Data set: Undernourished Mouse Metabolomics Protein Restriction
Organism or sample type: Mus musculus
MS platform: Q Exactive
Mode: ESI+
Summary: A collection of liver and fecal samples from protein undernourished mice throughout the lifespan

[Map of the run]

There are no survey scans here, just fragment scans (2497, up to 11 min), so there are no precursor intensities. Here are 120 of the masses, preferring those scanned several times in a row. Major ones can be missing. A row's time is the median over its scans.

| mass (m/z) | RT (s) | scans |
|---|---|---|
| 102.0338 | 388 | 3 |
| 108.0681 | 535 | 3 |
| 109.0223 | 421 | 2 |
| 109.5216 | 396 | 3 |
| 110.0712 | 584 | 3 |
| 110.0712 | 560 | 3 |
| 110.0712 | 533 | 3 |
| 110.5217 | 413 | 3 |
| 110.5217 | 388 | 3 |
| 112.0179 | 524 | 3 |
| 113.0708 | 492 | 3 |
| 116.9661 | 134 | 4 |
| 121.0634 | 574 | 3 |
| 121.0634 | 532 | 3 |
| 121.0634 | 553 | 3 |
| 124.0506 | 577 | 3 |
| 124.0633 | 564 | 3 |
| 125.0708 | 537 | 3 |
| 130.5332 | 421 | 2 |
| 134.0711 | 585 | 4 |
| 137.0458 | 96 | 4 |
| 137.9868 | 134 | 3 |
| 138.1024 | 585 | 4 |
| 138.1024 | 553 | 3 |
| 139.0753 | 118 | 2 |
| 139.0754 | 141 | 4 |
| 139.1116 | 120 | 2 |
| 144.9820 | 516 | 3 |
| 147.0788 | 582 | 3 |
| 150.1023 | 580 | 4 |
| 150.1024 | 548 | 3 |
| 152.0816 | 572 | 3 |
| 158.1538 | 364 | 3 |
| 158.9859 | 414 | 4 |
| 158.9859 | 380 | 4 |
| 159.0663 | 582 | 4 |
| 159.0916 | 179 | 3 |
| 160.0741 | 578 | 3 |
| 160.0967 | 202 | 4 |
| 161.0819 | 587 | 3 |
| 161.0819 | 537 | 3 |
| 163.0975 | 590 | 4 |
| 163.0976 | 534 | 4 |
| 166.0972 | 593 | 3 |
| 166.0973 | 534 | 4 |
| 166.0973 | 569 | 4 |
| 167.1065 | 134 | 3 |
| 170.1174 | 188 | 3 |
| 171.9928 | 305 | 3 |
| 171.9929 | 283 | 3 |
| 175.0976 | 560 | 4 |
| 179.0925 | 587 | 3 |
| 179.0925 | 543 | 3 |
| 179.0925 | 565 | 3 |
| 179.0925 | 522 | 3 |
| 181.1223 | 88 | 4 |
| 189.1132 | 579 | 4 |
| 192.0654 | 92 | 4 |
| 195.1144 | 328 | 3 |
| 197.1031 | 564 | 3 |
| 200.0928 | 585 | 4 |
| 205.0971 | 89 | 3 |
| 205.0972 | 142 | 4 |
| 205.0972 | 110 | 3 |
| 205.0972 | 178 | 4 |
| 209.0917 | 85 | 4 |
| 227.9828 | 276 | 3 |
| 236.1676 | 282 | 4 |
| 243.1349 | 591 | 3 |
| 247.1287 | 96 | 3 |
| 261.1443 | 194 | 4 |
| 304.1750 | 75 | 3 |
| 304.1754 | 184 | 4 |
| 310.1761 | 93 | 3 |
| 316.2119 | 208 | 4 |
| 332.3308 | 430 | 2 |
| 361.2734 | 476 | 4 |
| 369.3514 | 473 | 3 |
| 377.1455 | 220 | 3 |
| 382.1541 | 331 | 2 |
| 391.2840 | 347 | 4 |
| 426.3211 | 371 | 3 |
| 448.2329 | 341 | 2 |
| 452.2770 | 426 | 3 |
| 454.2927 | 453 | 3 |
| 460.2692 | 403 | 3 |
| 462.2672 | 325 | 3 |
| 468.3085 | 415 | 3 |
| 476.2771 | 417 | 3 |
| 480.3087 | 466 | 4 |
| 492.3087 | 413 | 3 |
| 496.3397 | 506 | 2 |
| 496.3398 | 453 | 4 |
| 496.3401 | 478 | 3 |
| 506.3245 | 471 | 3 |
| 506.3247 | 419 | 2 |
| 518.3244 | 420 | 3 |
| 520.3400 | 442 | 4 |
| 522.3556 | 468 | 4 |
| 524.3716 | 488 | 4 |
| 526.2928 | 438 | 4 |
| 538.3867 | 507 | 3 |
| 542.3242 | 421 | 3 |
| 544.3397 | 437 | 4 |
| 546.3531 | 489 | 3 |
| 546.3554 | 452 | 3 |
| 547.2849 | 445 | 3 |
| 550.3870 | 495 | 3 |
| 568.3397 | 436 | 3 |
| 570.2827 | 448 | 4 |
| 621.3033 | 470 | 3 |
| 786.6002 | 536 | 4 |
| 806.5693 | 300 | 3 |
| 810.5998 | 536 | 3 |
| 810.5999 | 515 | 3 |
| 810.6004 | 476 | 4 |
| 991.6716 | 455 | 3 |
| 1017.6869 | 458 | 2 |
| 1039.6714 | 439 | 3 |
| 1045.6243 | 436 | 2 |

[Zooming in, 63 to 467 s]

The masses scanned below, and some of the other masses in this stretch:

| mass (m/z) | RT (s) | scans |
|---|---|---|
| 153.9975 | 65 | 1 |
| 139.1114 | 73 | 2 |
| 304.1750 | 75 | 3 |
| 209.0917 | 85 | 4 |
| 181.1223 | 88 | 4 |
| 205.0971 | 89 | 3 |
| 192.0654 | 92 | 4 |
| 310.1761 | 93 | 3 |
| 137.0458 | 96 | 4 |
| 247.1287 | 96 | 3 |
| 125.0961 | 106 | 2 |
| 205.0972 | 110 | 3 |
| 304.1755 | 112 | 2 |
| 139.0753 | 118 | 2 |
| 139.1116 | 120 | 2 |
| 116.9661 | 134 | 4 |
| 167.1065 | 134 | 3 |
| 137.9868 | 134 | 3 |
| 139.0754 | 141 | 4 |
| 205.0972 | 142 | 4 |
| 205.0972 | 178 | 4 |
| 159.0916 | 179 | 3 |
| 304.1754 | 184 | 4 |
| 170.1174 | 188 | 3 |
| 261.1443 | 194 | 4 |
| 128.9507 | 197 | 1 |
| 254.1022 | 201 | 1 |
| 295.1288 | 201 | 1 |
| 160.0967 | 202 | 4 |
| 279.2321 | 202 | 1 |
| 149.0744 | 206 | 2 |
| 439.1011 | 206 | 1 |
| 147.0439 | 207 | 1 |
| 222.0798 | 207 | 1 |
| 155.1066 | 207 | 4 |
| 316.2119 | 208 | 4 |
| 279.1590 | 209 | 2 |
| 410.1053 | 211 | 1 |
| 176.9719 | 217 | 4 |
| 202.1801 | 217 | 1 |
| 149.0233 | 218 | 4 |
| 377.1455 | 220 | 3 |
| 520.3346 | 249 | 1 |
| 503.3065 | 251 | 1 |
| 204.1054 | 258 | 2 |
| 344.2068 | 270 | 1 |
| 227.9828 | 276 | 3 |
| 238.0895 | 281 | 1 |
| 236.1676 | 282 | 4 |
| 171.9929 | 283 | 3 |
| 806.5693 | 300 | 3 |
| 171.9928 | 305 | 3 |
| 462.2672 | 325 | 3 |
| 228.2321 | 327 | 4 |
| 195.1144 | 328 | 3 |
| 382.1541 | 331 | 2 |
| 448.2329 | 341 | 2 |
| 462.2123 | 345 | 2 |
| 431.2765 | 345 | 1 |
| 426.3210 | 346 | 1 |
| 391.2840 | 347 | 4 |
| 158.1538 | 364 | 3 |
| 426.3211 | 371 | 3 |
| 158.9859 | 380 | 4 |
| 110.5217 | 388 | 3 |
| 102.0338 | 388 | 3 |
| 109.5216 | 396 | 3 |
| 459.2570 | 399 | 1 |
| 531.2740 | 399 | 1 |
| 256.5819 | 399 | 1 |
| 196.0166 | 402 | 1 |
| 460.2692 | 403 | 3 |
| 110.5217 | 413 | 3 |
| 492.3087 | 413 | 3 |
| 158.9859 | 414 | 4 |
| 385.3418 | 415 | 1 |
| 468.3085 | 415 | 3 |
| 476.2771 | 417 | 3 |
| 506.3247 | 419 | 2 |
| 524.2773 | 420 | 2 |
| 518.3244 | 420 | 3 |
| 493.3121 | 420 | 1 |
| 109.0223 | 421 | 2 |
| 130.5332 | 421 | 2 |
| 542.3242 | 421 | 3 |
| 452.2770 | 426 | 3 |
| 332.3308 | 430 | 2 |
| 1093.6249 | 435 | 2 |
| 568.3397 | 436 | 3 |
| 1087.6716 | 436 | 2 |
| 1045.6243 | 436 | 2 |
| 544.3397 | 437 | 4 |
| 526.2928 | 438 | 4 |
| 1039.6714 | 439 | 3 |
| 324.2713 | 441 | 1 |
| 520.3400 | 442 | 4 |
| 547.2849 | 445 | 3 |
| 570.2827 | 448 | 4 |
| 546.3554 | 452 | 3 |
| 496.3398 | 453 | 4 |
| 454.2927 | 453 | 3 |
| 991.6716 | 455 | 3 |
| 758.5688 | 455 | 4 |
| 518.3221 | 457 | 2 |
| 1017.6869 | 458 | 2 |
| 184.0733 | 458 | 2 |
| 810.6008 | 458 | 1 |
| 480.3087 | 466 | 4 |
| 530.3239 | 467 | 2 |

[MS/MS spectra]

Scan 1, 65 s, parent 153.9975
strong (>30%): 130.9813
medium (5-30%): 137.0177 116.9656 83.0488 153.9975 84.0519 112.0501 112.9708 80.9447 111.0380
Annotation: No confident formula. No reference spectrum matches.

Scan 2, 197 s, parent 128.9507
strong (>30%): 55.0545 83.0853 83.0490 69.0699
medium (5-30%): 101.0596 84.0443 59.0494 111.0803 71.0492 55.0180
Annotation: No confident formula. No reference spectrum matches.

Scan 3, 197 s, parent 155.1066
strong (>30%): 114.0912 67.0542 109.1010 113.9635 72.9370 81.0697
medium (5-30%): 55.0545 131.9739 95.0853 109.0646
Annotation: Ion C9H15O2+, likely [M+H]+ of C9H14O2; structure open. Estimated probability 0.87.
Candidates for C9H14O2 [M+H]+, with the chance of each:
5-pent-1-enyloxolan-2-one, CCCC=CC1CCC(=O)O1, p=14%
other, p=86%
Peak assignments:
109.1010 C8H13+ (loss of CH2O2)
109.0646 C7H9O+ (loss of C2H6O)
95.0853 C7H11+ (loss of C2H4O2)
81.0697 C6H9+ (loss of C3H6O2)
67.0542 C5H7+ (loss of C4H8O2)
55.0545 C4H7+ (loss of C5H8O2)

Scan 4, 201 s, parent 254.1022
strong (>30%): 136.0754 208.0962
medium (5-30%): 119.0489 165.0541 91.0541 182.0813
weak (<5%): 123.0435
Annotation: [M+H]+ of C12H15NO5; best candidate, uncertain: N-Lactoyl-tyrosine (N-Lac-Tyr), CC(O)C(=O)NC(Cc1ccc(O)cc1)C(=O)O. Estimated probability 0.65. Class: Carboxylic acids and derivatives.
Candidates for C12H15NO5 [M+H]+, with the chance of each:
N-Lactoyl-tyrosine (N-Lac-Tyr), CC(O)C(=O)NC(Cc1ccc(O)cc1)C(=O)O, p=65%
other, p=35%
Peak assignments:
208.0962 C11H14NO3+ (loss of CH2O2)
182.0813 C9H12NO3+ (loss of C3H4O2)
165.0541 C9H9O3+ (loss of C3H7NO2)
136.0754 C8H10NO+ (loss of C4H6O4)
123.0435 C7H7O2+ (loss of C5H9NO3)
119.0489 C8H7O+ (loss of C4H9NO4)
91.0541 C7H7+ (loss of C5H9NO5)

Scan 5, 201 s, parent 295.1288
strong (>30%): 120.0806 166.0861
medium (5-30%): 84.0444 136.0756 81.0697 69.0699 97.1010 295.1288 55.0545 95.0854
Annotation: Likely Glutamylphenylalanine, NC(CCC(=O)NC(Cc1ccccc1)C(=O)O)C(=O)O (C14H18N2O5, [M+H]+). Estimated probability 0.73. Class: Carboxylic acids and derivatives.
Candidates for C14H18N2O5 [M+H]+, with the chance of each:
Glutamylphenylalanine, NC(CCC(=O)NC(Cc1ccccc1)C(=O)O)C(=O)O, p=73%
other, p=27%
Peak assignments:
295.1288 precursor
166.0861 C9H12NO2+ from *NC(Cc1ccccc1)C(=O)O
136.0756 C8H10NO+ (loss of C6H9NO4)
120.0806 C8H10N+ phenylalanine immonium
97.1010 C7H13+ (loss of C7H6N2O5)
95.0854 C7H11+
84.0444 C4H6NO+
81.0697 C6H9+
69.0699 C5H9+
55.0545 C4H7+

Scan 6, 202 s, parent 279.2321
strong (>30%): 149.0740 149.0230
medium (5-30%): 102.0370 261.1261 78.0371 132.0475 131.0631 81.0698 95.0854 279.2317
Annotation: Ion formula C18H31O2+; adduct and structure open. This scan alone may not settle the call. Some main peaks are unassigned, so the spectrum may be mixed.

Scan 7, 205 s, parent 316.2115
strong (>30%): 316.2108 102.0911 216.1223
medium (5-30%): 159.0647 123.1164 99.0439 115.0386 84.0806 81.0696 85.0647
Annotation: [M+H]+ of C16H29NO5; best candidate, uncertain: COC(=O)CCC(=O)OCCN1C(C)(C)CC(O)CC1(C)C. Estimated probability 0.59.
Candidates for C16H29NO5 [M+H]+, with the chance of each:
COC(=O)CCC(=O)OCCN1C(C)(C)CC(O)CC1(C)C, p=59%
C=C(CC(=O)OC)OOCCN1C(C)(C)CC(O)CC1(C)C, p=7%
COC(=O)CCC(=O)OCCN1C(C)(C)CCC(O)C1(C)C, p=5%
other, p=29%
Peak assignments:
316.2108 precursor
216.1223 C10H18NO4+ (loss of C6H12O)
159.0647 C7H11O4+ (loss of C9H19NO)
123.1164 C9H15+ (loss of C7H15NO5)
115.0386 C5H7O3+
102.0911 C5H12NO+
99.0439 C5H7O2+
85.0647 C5H9O+
84.0806 C5H10N+
81.0696 C6H9+

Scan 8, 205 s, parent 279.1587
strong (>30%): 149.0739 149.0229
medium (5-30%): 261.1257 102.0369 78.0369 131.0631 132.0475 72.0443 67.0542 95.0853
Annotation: Ion formula C16H23O4+; adduct and structure open. Some main peaks are unassigned, so the spectrum may be mixed.

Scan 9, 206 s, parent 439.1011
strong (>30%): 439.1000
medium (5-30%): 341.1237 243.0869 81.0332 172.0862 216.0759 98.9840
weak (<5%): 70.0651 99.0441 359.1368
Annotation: Ion C17H20N4O8P+, likely [M+H]+ of C17H19N4O8P; structure open. Estimated probability 0.79.
Candidates, with the chance of each:
Cc1cc2nc3c(O)nc(=O)nc-3n(CC(O)C(O)C3COP(=O)(O)O3)c2cc1C as [M+H]+, p=24%
Cc1cc2nc3c(=O)[nH]c(=O)nc-3n(CC(O)C3OP(=O)(O)OCC3O)c2cc1C as [M+H]+ (in silico), p=7%
flavin mononucleotide, Cc1cc2nc3c(O)nc(=O)nc-3n(CC(O)C(O)C(O)COP(=O)(O)O)c2cc1C as [M+H-H2O]+, p=3%
other, p=66%
Peak assignments:
439.1000 precursor
341.1237 C17H17N4O4+ (loss of H3PO4)
243.0869 C12H11N4O2+ (loss of C5H9O6P)
216.0759 C11H10N3O2+
172.0862 C10H10N3+
99.0441 C5H7O2+
98.9840 H4O4P+
81.0332 C5H5O+
70.0651 C4H8N+

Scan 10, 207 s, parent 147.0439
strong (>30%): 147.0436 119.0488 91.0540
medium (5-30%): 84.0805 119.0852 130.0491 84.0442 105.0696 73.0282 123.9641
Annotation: Mass differences fit CO to 119.0488. Small ions: 91.0540 C7H7+, 84.0805 C5H10N+, 84.0442 C4H6NO+. No confident formula. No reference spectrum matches.

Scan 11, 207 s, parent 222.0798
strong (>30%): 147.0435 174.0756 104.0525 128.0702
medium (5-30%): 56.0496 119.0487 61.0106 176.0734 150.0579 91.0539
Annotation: Ion formula C8H16NO4S+; adduct and structure open. Estimated probability 1.00.
Peak assignments:
176.0734 C7H14NO2S+ (loss of CH2O2)
174.0756 C7H12NO4+ (loss of CH4S)
150.0579 C5H12NO2S+ (loss of C3H4O2)
128.0702 C6H10NO2+ (loss of C2H6O2S)
119.0487 C8H7O+
104.0525 C4H10NS+ (loss of C4H6O4)
91.0539 C7H7+
61.0106 C2H5S+ (loss of C6H11NO4)
56.0496 C3H6N+ (loss of C5H10O4S)

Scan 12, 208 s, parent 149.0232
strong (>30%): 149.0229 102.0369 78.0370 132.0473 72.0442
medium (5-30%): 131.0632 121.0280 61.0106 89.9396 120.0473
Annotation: Ion formula probably C8H5O3+. May be an in-source fragment. Some main peaks are unassigned, so the spectrum may be mixed.

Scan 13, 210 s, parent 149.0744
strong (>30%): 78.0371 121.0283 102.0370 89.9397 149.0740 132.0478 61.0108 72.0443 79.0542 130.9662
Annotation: Likely 3-amino-N-(2-sulfanylethyl)propanamide, NCCC(=O)NCCS (C5H12N2OS, [M+H]+).

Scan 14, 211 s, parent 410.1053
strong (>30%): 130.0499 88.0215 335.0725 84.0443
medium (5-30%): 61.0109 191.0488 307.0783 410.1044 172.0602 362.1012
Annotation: Ion C14H24N3O7S2+, likely [M+H]+ of C14H23N3O7S2; structure open. Estimated probability 0.88.
Candidates for C14H23N3O7S2 [M+H]+, with the chance of each:
CSCSCC(NC(=O)CCC(NC(C)=O)C(=O)O)C(=O)NCC(=O)O (in silico), p=20%
CSCSCC(NC(=O)C(CCC(=O)O)NC(C)=O)C(=O)NCC(=O)O, p=5%
other, p=75%
Peak assignments:
410.1044 precursor
362.1012 C13H20N3O7S+ (loss of CH4S)
335.0725 C12H19N2O5S2+ (loss of C2H5NO2)
307.0783 C11H19N2O4S2+ (loss of C3H5NO3)
172.0602 C7H10NO4+
130.0499 C5H8NO3+
88.0215 C3H6NS+
84.0443 C4H6NO+
61.0109 C2H5S+

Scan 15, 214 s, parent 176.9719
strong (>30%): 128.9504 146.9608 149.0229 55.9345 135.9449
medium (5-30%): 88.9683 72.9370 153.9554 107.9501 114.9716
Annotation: Reads as inorganic or metal-containing ion. Estimated probability 0.80.

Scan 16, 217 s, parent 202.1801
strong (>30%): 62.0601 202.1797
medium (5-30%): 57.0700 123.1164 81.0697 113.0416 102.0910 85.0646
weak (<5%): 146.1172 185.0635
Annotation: Likely 4-Hydroxy-1-(2-hydroxyethyl)-2,2,6,6-tetramethylpiperidine, CC1(C)CC(O)CC(C)(C)N1CCO (C11H23NO2, [M+H]+). Estimated probability 0.85.
Candidates for C11H23NO2 [M+H]+, with the chance of each:
4-Hydroxy-1-(2-hydroxyethyl)-2,2,6,6-tetramethylpiperidine, CC1(C)CC(O)CC(C)(C)N1CCO, p=85%
other, p=15%
Peak assignments:
202.1797 precursor
146.1172 C7H16NO2+ (loss of C4H8)
123.1164 C9H15+
102.0910 C5H12NO+ (loss of C6H12O)
85.0646 C5H9O+ (loss of C6H15NO)
81.0697 C6H9+
62.0601 C2H8NO+ (loss of C9H16O)
57.0700 C4H9+ (loss of C7H15NO2)

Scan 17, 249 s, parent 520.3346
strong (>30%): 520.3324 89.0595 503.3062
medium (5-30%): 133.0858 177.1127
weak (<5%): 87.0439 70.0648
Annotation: C22H46O12, seen as [M+NH4]+; assigned to undecaethylene glycol, OCCOCCOCCOCCOCCOCCOCCOCCOCCOCCOCCO. Estimated probability 0.93.
Candidates for C22H46O12 [M+NH4]+, with the chance of each:
undecaethylene glycol, OCCOCCOCCOCCOCCOCCOCCOCCOCCOCCOCCO, p=93%
other, p=7%
Peak assignments:
520.3324 precursor
503.3062 C22H47O12+ (loss of NH3)
177.1127 C8H17O4+ from *CCOCCOCCOCCO
133.0858 C6H13O3+ from *CCOCCOCCO
89.0595 C4H9O2+ from *CCOCCO
87.0439 C4H7O2+

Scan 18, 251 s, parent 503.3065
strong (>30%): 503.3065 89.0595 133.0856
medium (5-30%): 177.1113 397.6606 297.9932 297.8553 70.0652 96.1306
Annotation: Appears at about the same time as scan 17, and the two masses fit one molecule, C22H46O12, as [M+NH4]+ there and [M+H]+ here. Going by this scan only: Small ions: 133.0856 C6H13O3+, 89.0595 C4H9O2+, 70.0652 C4H8N+. No confident formula. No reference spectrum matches.

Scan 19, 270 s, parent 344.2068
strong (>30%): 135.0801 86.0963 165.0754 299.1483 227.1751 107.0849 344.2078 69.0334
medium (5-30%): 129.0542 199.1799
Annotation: Ion formula probably C17H30NO6+. This ion alone may not settle the call. Estimated probability 0.72.
Peak assignments:
344.2078 precursor
299.1483 C15H23O6+ (loss of C2H7N)
165.0754 C6H13O5+ (loss of C11H17NO)
135.0801 C9H11O+
129.0542 C6H9O3+
107.0849 C8H11+
86.0963 C5H12N+
69.0334 C4H5O+

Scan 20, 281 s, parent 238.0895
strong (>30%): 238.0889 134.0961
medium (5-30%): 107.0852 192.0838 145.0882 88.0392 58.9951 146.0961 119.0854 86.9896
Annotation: Tentatively 2-(3,4-dimethylphenyl)-1,3-thiazolidine-4-carboxylic acid, Cc1ccc(C2NC(C(=O)O)CS2)cc1C or a related isomer (C12H15NO2S, [M+H]+). Estimated probability 0.51. Class: Carboxylic acids and derivatives.
Peak assignments:
238.0889 precursor
192.0838 C11H14NS+ (loss of CH2O2)
146.0961 C10H12N+ (loss of C2H4O2S)
145.0882 C10H11N+•
134.0961 C9H12N+ (loss of C3H4O2S)
119.0854 C9H11+ (loss of C3H5NO2S)
107.0852 C8H11+ (loss of C4H5NO2S)
88.0392 C3H6NO2+ (loss of C9H10S)
86.9896 C3H3OS+ (loss of C9H13NO)
58.9951 C2H3S+ (loss of C10H13NO2)

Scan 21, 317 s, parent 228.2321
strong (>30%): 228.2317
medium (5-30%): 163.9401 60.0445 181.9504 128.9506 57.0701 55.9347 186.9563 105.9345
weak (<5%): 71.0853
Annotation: Ion formula C14H30NO+; adduct and structure open.

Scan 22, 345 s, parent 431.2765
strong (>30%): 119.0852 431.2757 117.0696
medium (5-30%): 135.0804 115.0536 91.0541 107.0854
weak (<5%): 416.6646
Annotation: Tentatively Muricholic acid, CC(CCC(=O)O)C1CCC2C3C(O)C(O)C4CC(O)CCC4(C)C3CCC12C or a related isomer (C24H40O5, [M+Na]+). Estimated probability 0.54. Class: Steroids and steroid derivatives. This ion alone may not settle the call.
Peak assignments:
431.2757 precursor
135.0804 C9H11O+
119.0852 C9H11+
117.0696 C9H9+
115.0536 C9H7+
107.0854 C8H11+
91.0541 C7H7+

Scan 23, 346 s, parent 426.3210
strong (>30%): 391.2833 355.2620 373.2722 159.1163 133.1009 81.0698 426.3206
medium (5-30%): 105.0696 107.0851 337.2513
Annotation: Elutes with scan 22, and together they fit one molecule, C24H40O5, as [M+Na]+ there and [M+NH4]+ here. Tentatively Muricholic acid, CC(CCC(=O)O)C1CCC2C3C(O)C(O)C4CC(O)CCC4(C)C3CCC12C or a related isomer (C24H40O5, [M+NH4]+). Estimated probability 0.58.
Candidates for C24H40O5 [M+NH4]+, with the chance of each:
Muricholic acid, CC(CCC(=O)O)C1CCC2C3C(O)C(O)C4CC(O)CCC4(C)C3CCC12C, p=19%
CC(CCC(=O)O)C1CCC2C3CCC4CCC(O)C(O)(O)C4(C)C3CCC12C, p=7%
3a,4b,7a-trihydroxy-5b-cholanoic acid, CC(CCC(=O)O)C1CCC2C3C(O)CC4C(O)C(O)CCC4(C)C3CCC12C, p=5%
3beta,5alpha,6beta-Trihydroxycholan-24-oic Acid, CC(CCC(=O)O)C1CCC2C3CC(O)C4(O)CC(O)CCC4(C)C3CCC12C, p=5%
avicholic acid, CC(CCC(=O)O)C1C(O)CC2C3C(O)CC4CC(O)CCC4(C)C3CCC21C, p=5%
other, p=59%
Peak assignments:
426.3206 precursor
391.2833 C24H39O4+ (loss of H2O + NH3)
373.2722 C24H37O3+ (loss of 2 H2O + NH3)
355.2620 C24H35O2+
337.2513 C24H33O+
159.1163 C12H15+
133.1009 C10H13+
107.0851 C8H11+
105.0696 C8H9+
81.0698 C6H9+

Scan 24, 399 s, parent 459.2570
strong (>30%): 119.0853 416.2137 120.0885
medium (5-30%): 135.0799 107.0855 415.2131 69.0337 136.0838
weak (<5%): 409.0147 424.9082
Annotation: Small ions: 135.0799 C9H11O+, 119.0853 C9H11+, 107.0855 C8H11+, 69.0337 C4H5O+. No confident formula. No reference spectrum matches.

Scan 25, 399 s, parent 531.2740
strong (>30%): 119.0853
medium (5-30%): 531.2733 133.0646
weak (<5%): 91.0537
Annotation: Ranked ion formulas (unconfirmed): C33H39O6+, score 0.61. If C33H39O6+: peaks explained: 133.0646 C9H9O+, 119.0853 C9H11+, 91.0537 C7H7+. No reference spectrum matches.

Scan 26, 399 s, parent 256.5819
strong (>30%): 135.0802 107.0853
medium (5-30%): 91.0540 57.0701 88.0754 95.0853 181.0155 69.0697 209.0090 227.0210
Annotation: No confident formula. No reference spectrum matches.

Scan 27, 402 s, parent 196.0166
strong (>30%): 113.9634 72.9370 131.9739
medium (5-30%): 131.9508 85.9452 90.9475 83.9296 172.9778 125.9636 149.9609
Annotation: Reads as inorganic or metal-containing ion. Estimated probability 0.80.

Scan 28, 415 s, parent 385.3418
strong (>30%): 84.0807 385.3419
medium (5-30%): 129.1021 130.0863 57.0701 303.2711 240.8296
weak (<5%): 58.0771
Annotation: [M+H]+ of C22H44N2O3; probably Lys-C16:0, CCCCCCCCCCCCCCCC(=O)NC(CCCCN)C(=O)O or a near isomer. Estimated probability 0.75. Class: Carboxylic acids and derivatives.
Peak assignments:
385.3419 precursor
130.0863 C6H12NO2+
129.1021 C6H13N2O+
84.0807 C5H10N+
57.0701 C4H9+

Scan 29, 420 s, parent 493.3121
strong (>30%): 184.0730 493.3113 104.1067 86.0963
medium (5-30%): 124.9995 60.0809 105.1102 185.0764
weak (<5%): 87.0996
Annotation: A weak lead: LPC 16:2, C24H46NO7P, [M+H]+. The selected precursor is its M+1 isotope peak. Estimated probability 0.59.

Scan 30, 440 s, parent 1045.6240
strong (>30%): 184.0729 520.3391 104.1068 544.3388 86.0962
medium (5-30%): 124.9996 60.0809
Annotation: Small ions: 104.1068 C5H14NO+, 86.0962 C5H12N+, 60.0809 C3H10N+. No confident formula. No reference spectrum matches.

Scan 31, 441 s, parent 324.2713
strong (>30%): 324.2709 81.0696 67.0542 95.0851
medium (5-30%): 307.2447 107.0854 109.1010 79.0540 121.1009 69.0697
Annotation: Mass differences fit NH3 to 307.2447. Ranked ion formulas (unconfirmed): C20H38NS+, score 0.90. If right, neutral C20H37NS, [M+H]+. If C20H38NS+: assigned product ions: 307.2447 C20H35S+, 121.1009 C9H13+, 109.1010 C8H13+, 107.0854 C8H11+, 95.0851 C7H11+, 81.0696 C6H9+, 79.0540 C6H7+, 69.0697 C5H9+, 67.0542 C5H7+. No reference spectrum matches.

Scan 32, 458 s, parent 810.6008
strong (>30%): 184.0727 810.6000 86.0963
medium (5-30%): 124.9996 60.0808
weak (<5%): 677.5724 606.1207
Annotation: Level 3: PC 38:4 | C46H84NO8P | [M+H]+.
Peak assignments:
810.6000 precursor
184.0727 C5H15NO4P+
124.9996 C2H6O4P+
86.0963 C5H12N+
60.0808 C3H10N+

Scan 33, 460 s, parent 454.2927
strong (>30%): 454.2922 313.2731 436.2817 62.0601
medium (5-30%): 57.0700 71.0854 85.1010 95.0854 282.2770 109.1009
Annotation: Lipid: LPE 16:0 (C21H44NO7P, [M+H]+).
Peak assignments:
454.2922 precursor
436.2817 C21H43NO6P+ (loss of H2O)
313.2731 C19H37O3+ (loss of C2H8NO4P)
109.1009 C8H13+
95.0854 C7H11+
85.1010 C6H13+
71.0854 C5H11+
62.0601 C2H8NO+
57.0700 C4H9+

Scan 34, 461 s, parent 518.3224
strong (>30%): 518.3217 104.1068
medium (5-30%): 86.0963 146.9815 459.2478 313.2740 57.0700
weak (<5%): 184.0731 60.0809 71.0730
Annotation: Lipid LPC 16:0 (C24H50NO7P, [M+Na]+), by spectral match.
Peak assignments:
518.3217 precursor
459.2478 C21H41NaO7P+ (loss of C3H9N)
313.2740 C19H37O3+
146.9815 C2H5NaO4P+
104.1068 C5H14NO+
86.0963 C5H12N+
60.0809 C3H10N+
57.0700 C4H9+

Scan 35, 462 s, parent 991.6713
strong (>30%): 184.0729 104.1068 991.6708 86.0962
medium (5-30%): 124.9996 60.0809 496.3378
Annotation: Comes out with scan 34, and together they fit one molecule, C24H50NO7P, as [M+Na]+ there and [2M+H]+ here. That would make the ion C48H101N2O14P2+.
Peak assignments:
991.6708 precursor
496.3378 C24H51NO7P+
184.0729 C5H15NO4P+
124.9996 C2H6O4P+
104.1068 C5H14NO+
86.0962 C5H12N+
60.0809 C3H10N+

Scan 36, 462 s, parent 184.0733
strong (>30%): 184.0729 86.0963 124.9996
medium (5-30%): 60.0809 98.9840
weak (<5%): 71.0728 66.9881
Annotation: Ion formula C5H15NO4P+; adduct and structure open. May be an in-source fragment. Estimated probability 1.00.
Peak assignments:
184.0729 precursor
124.9996 C2H6O4P+ (loss of C3H9N)
98.9840 H4O4P+ (loss of C5H11N)
86.0963 C5H12N+ (loss of H3PO4)
60.0809 C3H10N+ (loss of C2H5O4P)

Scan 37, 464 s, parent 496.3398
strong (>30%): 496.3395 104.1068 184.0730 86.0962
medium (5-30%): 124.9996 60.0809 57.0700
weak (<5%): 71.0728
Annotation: Appears at about the same time as scan 34, and the two masses fit one molecule, C24H50NO7P, as [M+Na]+ there and [M+H]+ here. [M+H]+ of LPC 16:0, C24H50NO7P (rule-based lipid annotation).
Peak assignments:
496.3395 precursor
184.0730 C5H15NO4P+
124.9996 C2H6O4P+
104.1068 C5H14NO+
86.0962 C5H12N+
60.0809 C3H10N+
57.0700 C4H9+

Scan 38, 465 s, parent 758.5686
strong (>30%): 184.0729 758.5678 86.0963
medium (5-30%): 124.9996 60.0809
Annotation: [M+H]+ of PC 34:2, C42H80NO8P (rule-based lipid annotation).
Peak assignments:
758.5678 precursor
184.0729 C5H15NO4P+
124.9996 C2H6O4P+
86.0963 C5H12N+
60.0809 C3H10N+

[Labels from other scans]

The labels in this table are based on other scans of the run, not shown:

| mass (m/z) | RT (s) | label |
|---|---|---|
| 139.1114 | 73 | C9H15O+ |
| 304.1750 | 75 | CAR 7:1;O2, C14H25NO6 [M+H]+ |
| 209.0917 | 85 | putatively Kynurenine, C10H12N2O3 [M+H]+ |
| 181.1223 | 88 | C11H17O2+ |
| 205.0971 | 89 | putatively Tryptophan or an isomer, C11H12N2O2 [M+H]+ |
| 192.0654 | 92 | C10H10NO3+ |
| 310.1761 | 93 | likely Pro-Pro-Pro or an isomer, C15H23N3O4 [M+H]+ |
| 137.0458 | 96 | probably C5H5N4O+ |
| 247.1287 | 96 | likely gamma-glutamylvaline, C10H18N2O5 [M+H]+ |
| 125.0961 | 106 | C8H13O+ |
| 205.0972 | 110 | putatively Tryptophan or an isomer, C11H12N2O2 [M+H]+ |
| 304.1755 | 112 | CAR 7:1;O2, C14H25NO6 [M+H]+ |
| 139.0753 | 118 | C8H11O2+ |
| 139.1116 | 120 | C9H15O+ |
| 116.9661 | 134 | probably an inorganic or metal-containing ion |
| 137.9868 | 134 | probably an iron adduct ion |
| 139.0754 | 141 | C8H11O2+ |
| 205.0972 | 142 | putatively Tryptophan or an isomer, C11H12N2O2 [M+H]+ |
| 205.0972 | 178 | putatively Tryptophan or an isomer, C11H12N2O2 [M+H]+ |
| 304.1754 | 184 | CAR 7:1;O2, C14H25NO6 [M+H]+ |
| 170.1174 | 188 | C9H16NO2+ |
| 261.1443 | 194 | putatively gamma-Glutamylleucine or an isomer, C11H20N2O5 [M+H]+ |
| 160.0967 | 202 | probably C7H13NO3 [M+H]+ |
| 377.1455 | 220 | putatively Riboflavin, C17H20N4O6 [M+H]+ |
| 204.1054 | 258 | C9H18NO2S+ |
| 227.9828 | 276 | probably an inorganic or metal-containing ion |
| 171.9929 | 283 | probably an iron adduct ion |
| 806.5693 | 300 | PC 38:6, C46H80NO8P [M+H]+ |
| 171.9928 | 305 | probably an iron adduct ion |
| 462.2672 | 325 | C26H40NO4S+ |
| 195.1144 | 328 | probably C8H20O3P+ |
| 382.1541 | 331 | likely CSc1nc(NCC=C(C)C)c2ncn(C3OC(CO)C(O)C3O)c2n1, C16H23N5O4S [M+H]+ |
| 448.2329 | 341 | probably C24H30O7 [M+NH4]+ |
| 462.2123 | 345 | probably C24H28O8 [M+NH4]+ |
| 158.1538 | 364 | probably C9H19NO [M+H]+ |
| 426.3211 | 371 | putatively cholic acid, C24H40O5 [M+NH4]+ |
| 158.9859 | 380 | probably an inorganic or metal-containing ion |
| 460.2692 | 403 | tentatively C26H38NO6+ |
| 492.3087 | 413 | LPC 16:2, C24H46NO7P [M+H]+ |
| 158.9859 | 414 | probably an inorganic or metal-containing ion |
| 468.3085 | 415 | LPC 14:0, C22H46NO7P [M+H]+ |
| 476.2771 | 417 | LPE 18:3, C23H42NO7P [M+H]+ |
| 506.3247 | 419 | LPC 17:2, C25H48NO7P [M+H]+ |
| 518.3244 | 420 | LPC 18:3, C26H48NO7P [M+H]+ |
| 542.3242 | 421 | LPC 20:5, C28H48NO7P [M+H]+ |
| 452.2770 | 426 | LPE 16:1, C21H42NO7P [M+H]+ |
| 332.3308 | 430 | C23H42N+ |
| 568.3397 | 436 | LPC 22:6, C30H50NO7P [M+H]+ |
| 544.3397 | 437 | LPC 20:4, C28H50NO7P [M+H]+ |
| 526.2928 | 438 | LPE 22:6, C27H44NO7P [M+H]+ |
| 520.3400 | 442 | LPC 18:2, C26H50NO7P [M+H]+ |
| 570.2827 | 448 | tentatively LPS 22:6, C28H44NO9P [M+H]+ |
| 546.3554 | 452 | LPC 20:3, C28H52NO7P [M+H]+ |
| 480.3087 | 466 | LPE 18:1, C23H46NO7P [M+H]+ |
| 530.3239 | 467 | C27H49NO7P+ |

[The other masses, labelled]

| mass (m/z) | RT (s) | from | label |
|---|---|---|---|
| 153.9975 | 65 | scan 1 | not assigned |
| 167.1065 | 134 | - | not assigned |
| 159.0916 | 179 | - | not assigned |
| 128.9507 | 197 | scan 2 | not assigned |
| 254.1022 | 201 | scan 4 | tentatively N-Lactoyl-tyrosine (N-Lac-Tyr), C12H15NO5 [M+H]+ |
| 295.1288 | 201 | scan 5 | likely Glutamylphenylalanine, C14H18N2O5 [M+H]+ |
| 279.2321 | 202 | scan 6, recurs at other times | probably C18H31O2+ (the spectrum may be mixed) (perhaps background, or a peak's tail) |
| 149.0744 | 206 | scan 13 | likely 3-amino-N-(2-sulfanylethyl)propanamide, C5H12N2OS [M+H]+ |
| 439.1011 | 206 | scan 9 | probably C17H19N4O8P [M+H]+ |
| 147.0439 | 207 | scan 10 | not assigned |
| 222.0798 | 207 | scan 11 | C8H16NO4S+ |
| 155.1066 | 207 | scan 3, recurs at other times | probably C9H14O2 [M+H]+ (perhaps background, or a peak's tail) |
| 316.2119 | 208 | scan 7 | tentatively COC(=O)CCC(=O)OCCN1C(C)(C)CC(O)CC1(C)C, C16H29NO5 [M+H]+, usually a lab contaminant |
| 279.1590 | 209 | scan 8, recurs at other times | probably C16H23O4+ (the spectrum may be mixed) (perhaps background, or a peak's tail) |
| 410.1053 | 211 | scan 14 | probably C14H23N3O7S2 [M+H]+ |
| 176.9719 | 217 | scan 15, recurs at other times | probably an inorganic or metal-containing ion (perhaps background, or a peak's tail) |
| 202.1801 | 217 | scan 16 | likely 4-Hydroxy-1-(2-hydroxyethyl)-2,2,6,6-tetramethylpiperidine, C11H23NO2 [M+H]+, usually a lab contaminant |
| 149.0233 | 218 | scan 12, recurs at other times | tentatively C8H5O3+ (the spectrum may be mixed) (perhaps background, or a peak's tail) |
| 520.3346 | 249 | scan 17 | undecaethylene glycol, C22H46O12 [M+NH4]+, usually a lab contaminant |
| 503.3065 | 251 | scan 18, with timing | probably [M+H]+ of the molecule that gives 520.3346 (undecaethylene glycol), usually a lab contaminant |
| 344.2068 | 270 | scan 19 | tentatively C17H30NO6+ |
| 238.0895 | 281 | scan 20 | tentatively 2-(3,4-dimethylphenyl)-1,3-thiazolidine-4-carboxylic acid or an isomer, C12H15NO2S [M+H]+ |
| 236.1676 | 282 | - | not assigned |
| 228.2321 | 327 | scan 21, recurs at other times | probably C14H30NO+ (perhaps background, or a peak's tail) |
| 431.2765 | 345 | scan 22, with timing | probably [M+Na]+ of the molecule that gives 426.3210 (tentatively Muricholic acid or an isomer) |
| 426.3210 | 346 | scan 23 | tentatively Muricholic acid or an isomer, C24H40O5 [M+NH4]+ |
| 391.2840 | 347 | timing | probably [M+H-H2O]+ of the molecule that gives 426.3210 (tentatively Muricholic acid or an isomer) |
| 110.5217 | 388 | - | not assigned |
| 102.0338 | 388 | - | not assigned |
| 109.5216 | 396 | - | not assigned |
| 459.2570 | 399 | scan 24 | not assigned |
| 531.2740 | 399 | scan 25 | not assigned |
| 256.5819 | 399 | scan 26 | not assigned |
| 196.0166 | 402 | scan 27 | probably an inorganic or metal-containing ion |
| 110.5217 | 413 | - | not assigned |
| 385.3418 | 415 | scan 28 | likely Lys-C16:0 or an isomer, C22H44N2O3 [M+H]+ |
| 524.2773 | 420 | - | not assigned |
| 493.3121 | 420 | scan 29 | perhaps an isotope peak of C24H47NO7P+ |
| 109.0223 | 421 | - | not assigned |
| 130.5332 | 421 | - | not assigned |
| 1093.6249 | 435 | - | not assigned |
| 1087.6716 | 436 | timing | probably [2M+H]+ of the molecule that gives 544.3397 (LPC 20:4) |
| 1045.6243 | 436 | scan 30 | not assigned |
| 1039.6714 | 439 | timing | probably [2M+H]+ of the molecule that gives 520.3400 (LPC 18:2) |
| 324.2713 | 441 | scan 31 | not assigned |
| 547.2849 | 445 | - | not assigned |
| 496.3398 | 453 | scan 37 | LPC 16:0, C24H50NO7P [M+H]+ |
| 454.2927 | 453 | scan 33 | LPE 16:0, C21H44NO7P [M+H]+ |
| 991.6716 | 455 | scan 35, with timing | probably [2M+H]+ of the molecule that gives 496.3398 (LPC 16:0) |
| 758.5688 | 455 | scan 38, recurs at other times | PC 34:2, C42H80NO8P [M+H]+ (perhaps background, or a peak's tail) |
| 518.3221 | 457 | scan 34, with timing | probably [M+Na]+ of the molecule that gives 496.3398 (LPC 16:0) |
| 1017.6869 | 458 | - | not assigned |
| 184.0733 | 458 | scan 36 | C5H15NO4P+ |
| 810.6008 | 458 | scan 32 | PC 38:4, C46H84NO8P [M+H]+ |

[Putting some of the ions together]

- At 249 s, 2 masses probably come from one molecule, undecaethylene glycol (C22H46O12), usually a lab contaminant: 520.3346 [M+NH4]+ and 503.3065 [M+H]+.
- At 346 s, 3 masses probably come from one molecule, tentatively Muricholic acid or an isomer (C24H40O5): 426.3210 [M+NH4]+, 431.2765 [M+Na]+ and 391.2840 [M+H-H2O]+.
- At 437 s, 2 masses probably come from one molecule, LPC 20:4 (C28H50NO7P): 544.3397 [M+H]+ and 1087.6716 [2M+H]+.
- At 442 s, 2 masses probably come from one molecule, LPC 18:2 (C26H50NO7P): 520.3400 [M+H]+ and 1039.6714 [2M+H]+.
- At 453 s, 3 masses probably come from one molecule, LPC 16:0 (C24H50NO7P): 496.3398 [M+H]+, 518.3221 [M+Na]+ and 991.6716 [2M+H]+.